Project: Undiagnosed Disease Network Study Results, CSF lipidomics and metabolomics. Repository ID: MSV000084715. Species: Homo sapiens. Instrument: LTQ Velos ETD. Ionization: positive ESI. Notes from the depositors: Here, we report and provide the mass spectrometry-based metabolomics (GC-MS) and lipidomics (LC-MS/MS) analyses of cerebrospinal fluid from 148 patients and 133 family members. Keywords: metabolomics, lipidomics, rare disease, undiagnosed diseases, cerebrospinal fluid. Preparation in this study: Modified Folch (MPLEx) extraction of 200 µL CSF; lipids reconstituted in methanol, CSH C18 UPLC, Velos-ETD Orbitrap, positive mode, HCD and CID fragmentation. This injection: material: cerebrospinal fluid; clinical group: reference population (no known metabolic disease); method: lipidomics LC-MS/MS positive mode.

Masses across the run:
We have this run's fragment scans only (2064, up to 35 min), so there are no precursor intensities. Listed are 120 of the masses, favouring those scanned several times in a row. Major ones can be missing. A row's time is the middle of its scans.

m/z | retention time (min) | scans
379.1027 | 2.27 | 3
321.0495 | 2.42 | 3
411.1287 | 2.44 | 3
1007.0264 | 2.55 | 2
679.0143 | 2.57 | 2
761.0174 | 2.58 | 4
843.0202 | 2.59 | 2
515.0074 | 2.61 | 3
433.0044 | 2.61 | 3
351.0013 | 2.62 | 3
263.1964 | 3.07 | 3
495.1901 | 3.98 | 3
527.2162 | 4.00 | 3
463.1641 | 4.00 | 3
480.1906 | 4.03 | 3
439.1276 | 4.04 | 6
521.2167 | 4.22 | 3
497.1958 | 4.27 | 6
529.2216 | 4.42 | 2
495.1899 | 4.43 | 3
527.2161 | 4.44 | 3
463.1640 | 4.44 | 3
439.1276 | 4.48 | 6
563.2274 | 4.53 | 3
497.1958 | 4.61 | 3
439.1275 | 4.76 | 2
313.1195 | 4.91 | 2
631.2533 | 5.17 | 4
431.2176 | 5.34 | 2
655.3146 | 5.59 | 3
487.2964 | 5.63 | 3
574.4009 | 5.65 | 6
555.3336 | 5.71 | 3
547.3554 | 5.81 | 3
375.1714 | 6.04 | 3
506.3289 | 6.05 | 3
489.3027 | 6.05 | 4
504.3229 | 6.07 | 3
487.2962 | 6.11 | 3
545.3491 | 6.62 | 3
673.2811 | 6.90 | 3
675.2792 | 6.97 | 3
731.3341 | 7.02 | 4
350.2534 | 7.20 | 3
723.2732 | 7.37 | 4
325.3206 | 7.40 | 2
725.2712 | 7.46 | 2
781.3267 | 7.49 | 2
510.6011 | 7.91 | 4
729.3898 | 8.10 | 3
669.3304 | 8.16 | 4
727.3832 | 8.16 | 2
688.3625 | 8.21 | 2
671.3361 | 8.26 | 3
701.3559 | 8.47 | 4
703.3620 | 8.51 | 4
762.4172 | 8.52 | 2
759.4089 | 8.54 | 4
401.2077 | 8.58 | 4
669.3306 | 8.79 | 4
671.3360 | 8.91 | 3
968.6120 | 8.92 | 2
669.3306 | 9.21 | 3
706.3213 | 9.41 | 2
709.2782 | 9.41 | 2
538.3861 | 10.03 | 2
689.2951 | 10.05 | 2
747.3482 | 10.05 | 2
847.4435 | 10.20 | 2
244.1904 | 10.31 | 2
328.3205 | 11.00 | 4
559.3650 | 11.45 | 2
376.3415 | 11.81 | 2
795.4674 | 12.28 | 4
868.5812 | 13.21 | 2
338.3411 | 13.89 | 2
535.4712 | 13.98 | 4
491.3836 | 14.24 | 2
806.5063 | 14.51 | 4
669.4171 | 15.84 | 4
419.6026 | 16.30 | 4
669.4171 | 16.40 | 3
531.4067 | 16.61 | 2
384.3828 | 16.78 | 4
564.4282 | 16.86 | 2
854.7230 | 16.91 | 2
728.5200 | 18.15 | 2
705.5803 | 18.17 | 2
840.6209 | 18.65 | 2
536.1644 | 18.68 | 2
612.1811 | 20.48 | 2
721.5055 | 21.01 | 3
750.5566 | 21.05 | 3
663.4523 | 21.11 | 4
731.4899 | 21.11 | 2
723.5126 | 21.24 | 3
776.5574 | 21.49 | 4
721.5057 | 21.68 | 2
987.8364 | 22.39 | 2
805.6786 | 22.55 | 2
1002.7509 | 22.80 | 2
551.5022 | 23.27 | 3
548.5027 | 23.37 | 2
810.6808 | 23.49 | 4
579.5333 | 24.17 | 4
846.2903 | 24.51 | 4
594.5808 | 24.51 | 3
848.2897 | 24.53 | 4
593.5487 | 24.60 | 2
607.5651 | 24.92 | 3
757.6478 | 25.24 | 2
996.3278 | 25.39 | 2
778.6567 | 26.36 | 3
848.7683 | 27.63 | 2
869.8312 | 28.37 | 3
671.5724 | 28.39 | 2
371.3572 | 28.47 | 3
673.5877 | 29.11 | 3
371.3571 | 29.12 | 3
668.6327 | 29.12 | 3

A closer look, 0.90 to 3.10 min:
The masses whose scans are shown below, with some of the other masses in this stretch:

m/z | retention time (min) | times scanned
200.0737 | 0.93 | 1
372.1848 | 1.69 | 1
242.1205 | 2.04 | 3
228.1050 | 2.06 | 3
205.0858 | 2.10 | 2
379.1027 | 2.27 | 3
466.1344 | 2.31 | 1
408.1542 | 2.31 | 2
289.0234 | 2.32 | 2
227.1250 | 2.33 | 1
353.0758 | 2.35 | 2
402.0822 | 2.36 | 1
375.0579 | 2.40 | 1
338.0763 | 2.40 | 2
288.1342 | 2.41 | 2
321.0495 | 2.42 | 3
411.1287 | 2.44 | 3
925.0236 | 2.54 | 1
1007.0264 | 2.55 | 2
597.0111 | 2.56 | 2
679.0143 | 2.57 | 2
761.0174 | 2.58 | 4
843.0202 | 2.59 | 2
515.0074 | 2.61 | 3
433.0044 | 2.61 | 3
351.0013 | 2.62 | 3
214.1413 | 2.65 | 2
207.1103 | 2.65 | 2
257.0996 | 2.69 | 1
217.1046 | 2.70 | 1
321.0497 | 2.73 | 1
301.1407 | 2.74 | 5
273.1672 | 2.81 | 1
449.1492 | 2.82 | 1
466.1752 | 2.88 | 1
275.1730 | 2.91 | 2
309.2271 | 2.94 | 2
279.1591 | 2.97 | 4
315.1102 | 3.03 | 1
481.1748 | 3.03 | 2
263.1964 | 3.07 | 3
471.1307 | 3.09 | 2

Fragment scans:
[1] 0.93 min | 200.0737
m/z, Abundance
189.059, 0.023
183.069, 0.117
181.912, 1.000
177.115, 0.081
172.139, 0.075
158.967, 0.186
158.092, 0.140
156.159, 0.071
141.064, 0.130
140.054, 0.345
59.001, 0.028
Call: Mass differences fit C2H4O2 to 140.054.

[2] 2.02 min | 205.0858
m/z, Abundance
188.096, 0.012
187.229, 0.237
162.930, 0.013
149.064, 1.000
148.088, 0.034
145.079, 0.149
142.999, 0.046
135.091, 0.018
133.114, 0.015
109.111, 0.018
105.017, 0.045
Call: Best ion formula, uncertain: C12H13O3+. A better scan would help confirm this. Much of the strong signal is not assigned to this ion.

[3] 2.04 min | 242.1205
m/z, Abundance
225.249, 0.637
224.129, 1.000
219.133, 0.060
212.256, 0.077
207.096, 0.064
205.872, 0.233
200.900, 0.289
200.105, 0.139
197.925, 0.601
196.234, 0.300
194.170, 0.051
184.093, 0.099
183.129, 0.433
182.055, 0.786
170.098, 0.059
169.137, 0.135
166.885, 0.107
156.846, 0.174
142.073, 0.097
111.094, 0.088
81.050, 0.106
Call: Best ion formula, uncertain: C12H20NO2S+. A better scan would help confirm this. Much of the strong signal is not assigned to this ion.

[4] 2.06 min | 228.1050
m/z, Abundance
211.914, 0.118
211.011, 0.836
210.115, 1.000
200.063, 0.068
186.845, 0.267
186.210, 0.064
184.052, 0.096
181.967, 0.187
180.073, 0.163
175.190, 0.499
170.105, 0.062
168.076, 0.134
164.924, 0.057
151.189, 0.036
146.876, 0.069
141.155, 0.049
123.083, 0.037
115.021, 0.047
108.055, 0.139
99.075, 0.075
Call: No annotation.

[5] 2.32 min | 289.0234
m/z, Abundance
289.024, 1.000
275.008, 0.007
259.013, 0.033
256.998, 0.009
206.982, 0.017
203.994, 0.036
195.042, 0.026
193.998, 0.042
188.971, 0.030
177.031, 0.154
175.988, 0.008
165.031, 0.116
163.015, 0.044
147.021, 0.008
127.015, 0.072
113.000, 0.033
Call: [M+H]+ of C7H14O8P2, probably COP1(=O)OCC2(CO1)COP(=O)(OC)OC2.
Chance of each structure for C7H14O8P2 [M+H]+:
  COP1(=O)OCC2(CO1)COP(=O)(OC)OC2 (78%)
  something else (22%)
Peaks:
  289.024: C7H15O8P2+ (precursor)
  275.008: C6H13O8P2+ loss of CH2
  259.013: C6H13O7P2+ loss of CH2O
  256.998: C6H11O7P2+ loss of CH4O
  206.982: C2H9O7P2+ loss of C5H6O
  195.042: C6H12O5P+ loss of CH3O3P
  188.971: C2H7O6P2+
  177.031: C6H10O4P+
  165.031: C5H10O4P+
  163.015: C5H8O4P+
  147.021: C5H8O3P+
  127.015: C2H8O4P+
  113.000: CH6O4P+

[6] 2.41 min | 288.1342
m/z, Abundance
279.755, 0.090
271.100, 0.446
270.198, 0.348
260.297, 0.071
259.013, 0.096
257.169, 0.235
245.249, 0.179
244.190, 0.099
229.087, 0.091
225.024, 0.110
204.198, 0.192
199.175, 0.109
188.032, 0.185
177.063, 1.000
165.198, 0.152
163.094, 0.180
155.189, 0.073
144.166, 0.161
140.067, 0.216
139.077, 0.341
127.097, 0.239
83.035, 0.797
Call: Fragments with one fitting formula: 127.097 C5H11N4+.

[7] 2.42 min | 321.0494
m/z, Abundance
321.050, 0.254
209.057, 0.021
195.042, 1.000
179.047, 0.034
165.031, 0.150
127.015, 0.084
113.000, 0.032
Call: Tentative formulas, best first: C8H19O9P2+ 0.79; C14H15ClNaO5+ 0.14. The first would be C8H18O9P2 as [M+H]+. Under C8H19O9P2+: fragments: 195.042 C6H12O5P+, 165.031 C5H10O4P+, 127.015 C2H8O4P+.

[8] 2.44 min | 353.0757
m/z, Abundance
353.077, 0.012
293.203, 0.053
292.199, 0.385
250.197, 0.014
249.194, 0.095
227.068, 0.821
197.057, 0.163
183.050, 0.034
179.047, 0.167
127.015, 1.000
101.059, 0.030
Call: C9H23O10P2+; most likely C9H22O10P2 as [M+H]+. No structure assigned.
Chance of each structure for C9H22O10P2 [M+H]+:
  COP(=O)(OC)OCC(CO)(CO)COP(=O)(OC)OC (in silico) (18%)
  something else (82%)
Peaks:
  353.077: C9H23O10P2+ (precursor)
  227.068: C7H16O6P+
  197.057: C6H14O5P+
  179.047: C6H12O4P+
  127.015: C2H8O4P+

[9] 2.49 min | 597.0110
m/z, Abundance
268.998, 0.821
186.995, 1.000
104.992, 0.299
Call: Probably not a sample metabolite as such: salt cluster ion, C14H21O14Na8+.

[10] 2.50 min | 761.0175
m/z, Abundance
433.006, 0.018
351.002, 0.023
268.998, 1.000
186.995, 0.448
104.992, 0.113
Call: Probably not a sample metabolite as such: salt cluster ion, C18H27O18Na10+.

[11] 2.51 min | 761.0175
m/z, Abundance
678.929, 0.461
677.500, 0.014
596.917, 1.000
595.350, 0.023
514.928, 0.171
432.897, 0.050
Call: Probably not a sample metabolite as such: salt cluster ion, C18H27O18Na10+. A better scan would help confirm this.

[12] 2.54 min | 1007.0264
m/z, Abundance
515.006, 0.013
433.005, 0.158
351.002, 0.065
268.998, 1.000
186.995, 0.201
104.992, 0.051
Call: Probably not a sample metabolite as such: salt cluster ion, C24H36O24Na13+.

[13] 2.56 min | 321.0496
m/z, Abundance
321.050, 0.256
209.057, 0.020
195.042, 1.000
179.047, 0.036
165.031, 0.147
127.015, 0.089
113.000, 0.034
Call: Tentative formulas, best first: C8H19O9P2+ 0.77; C14H15ClNaO5+ 0.14. The first would be C8H18O9P2 as [M+H]+. Under C8H19O9P2+: assigned ions: 195.042 C6H12O5P+, 165.031 C5H10O4P+, 127.015 C2H8O4P+.

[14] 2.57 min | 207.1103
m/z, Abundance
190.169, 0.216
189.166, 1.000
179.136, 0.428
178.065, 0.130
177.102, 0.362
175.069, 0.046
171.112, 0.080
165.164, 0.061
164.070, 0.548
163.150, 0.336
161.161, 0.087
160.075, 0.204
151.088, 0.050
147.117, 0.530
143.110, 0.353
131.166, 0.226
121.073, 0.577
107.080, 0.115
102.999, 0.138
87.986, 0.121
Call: Unassigned.

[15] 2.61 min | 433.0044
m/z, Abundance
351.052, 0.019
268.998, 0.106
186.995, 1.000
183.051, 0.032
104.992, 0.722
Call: Probably not a sample metabolite as such: salt cluster ion, C10H15O10Na6+.

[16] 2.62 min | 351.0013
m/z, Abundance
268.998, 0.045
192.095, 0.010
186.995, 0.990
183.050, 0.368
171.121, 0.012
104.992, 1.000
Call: Probably not a sample metabolite as such: salt cluster ion, C8H12O8Na5+.

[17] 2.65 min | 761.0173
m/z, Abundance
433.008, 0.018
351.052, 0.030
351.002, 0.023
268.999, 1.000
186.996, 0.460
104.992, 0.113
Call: Probably not a sample metabolite as such: salt cluster ion, C18H27O18Na10+.

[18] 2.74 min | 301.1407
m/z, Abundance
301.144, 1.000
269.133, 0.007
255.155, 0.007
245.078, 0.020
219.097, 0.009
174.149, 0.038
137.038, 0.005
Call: Mass differences fit C4H8 to 245.078. Fragments with one fitting formula: 174.149 C9H20NO2+.

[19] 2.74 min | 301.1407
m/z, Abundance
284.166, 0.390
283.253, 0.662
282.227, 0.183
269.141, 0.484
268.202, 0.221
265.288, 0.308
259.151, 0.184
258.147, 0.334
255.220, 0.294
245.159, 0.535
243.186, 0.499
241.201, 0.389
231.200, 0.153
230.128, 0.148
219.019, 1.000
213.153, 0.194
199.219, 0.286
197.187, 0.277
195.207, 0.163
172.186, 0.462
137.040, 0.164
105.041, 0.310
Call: Composition C16H22NaO4+; not identified further. A better scan would help confirm this.

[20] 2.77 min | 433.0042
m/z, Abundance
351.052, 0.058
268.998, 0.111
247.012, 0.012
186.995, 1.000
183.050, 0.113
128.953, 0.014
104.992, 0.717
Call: Probably not a sample metabolite as such: salt cluster ion, C10H15O10Na6+.

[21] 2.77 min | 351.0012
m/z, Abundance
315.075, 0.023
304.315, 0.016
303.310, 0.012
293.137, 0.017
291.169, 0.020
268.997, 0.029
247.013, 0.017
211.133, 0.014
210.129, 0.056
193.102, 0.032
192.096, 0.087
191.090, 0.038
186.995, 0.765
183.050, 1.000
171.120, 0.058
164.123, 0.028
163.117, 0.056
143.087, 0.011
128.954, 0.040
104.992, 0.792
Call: Probably not a sample metabolite as such: salt cluster ion, C8H12O8Na5+.

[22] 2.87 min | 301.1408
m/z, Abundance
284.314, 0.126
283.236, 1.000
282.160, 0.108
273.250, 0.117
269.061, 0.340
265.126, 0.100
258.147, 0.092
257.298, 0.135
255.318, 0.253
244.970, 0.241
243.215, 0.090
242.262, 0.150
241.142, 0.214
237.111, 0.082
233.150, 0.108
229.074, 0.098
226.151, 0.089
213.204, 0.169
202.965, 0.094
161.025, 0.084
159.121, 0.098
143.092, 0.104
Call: Best ion formula, uncertain: C16H22NaO4+. A better scan would help confirm this.

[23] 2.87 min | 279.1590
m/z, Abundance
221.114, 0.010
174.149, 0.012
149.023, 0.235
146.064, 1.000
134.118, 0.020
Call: Composition C16H23O4+; not identified further. A better scan would help confirm this. Much of the strong signal is not assigned to this ion.

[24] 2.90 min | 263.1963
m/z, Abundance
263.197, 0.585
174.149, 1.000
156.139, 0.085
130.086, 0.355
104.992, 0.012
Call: C12H27N2O4+; most likely C12H26N2O4 as [M+H]+. No structure assigned.
Peaks:
  263.197: C12H27N2O4+ (precursor)
  174.149: C9H20NO2+ loss of C3H7NO2
  156.139: C9H18NO+
  130.086: C6H12NO2+

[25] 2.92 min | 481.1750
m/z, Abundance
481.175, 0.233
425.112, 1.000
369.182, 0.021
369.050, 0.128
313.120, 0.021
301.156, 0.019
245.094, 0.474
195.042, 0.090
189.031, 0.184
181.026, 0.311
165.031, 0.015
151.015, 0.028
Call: Mass differences fit C4H8 to 425.112. Tentative formulas, best first: C20H35O9P2+ 0.17.

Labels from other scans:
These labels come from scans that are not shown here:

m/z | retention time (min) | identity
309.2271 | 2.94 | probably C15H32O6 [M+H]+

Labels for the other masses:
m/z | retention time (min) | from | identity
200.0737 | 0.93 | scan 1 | unlabelled
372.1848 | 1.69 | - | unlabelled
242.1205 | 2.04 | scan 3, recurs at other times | tentatively C12H20NO2S+ (the spectrum may be mixed) (perhaps background, or a peak's tail)
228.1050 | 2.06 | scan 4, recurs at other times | unlabelled (perhaps background, or a peak's tail)
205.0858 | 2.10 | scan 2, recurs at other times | tentatively C12H13O3+ (the spectrum may be mixed) (perhaps background, or a peak's tail)
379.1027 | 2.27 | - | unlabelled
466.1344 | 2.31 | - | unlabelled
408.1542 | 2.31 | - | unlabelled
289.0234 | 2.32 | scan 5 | likely COP1(=O)OCC2(CO1)COP(=O)(OC)OC2, C7H14O8P2 [M+H]+, usually a lab contaminant
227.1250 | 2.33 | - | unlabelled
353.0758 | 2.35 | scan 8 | probably C9H22O10P2 [M+H]+
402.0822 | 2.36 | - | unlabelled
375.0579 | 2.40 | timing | probably [M+Na]+ of the molecule that gives 353.0758 (C9H22O10P2)
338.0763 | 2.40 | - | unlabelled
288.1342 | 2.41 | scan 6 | unlabelled
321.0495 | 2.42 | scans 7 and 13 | unlabelled
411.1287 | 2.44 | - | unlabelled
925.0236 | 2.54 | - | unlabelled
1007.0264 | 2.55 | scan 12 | probably a salt cluster ion
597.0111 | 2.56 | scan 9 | probably a salt cluster ion
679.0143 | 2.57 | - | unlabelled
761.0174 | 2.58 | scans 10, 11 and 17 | probably a salt cluster ion
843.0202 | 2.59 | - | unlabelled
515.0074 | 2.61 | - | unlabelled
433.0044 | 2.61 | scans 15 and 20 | probably a salt cluster ion
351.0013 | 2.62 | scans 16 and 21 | probably a salt cluster ion
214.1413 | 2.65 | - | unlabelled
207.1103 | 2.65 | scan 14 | unlabelled
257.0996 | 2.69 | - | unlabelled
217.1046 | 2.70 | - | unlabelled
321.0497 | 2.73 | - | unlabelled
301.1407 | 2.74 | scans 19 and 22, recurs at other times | probably C16H22NaO4+ (perhaps background, or a peak's tail)
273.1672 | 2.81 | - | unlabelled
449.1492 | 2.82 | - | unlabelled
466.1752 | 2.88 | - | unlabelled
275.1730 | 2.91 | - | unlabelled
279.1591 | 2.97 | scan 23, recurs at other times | probably C16H23O4+ (the spectrum may be mixed) (perhaps background, or a peak's tail)
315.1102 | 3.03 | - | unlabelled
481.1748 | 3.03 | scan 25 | unlabelled
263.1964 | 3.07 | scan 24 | probably C12H26N2O4 [M+H]+
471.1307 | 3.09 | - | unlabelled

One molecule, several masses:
- At 2.35 min, 2 masses probably come from one molecule, C9H22O10P2: 353.0758 [M+H]+ and 375.0579 [M+Na]+.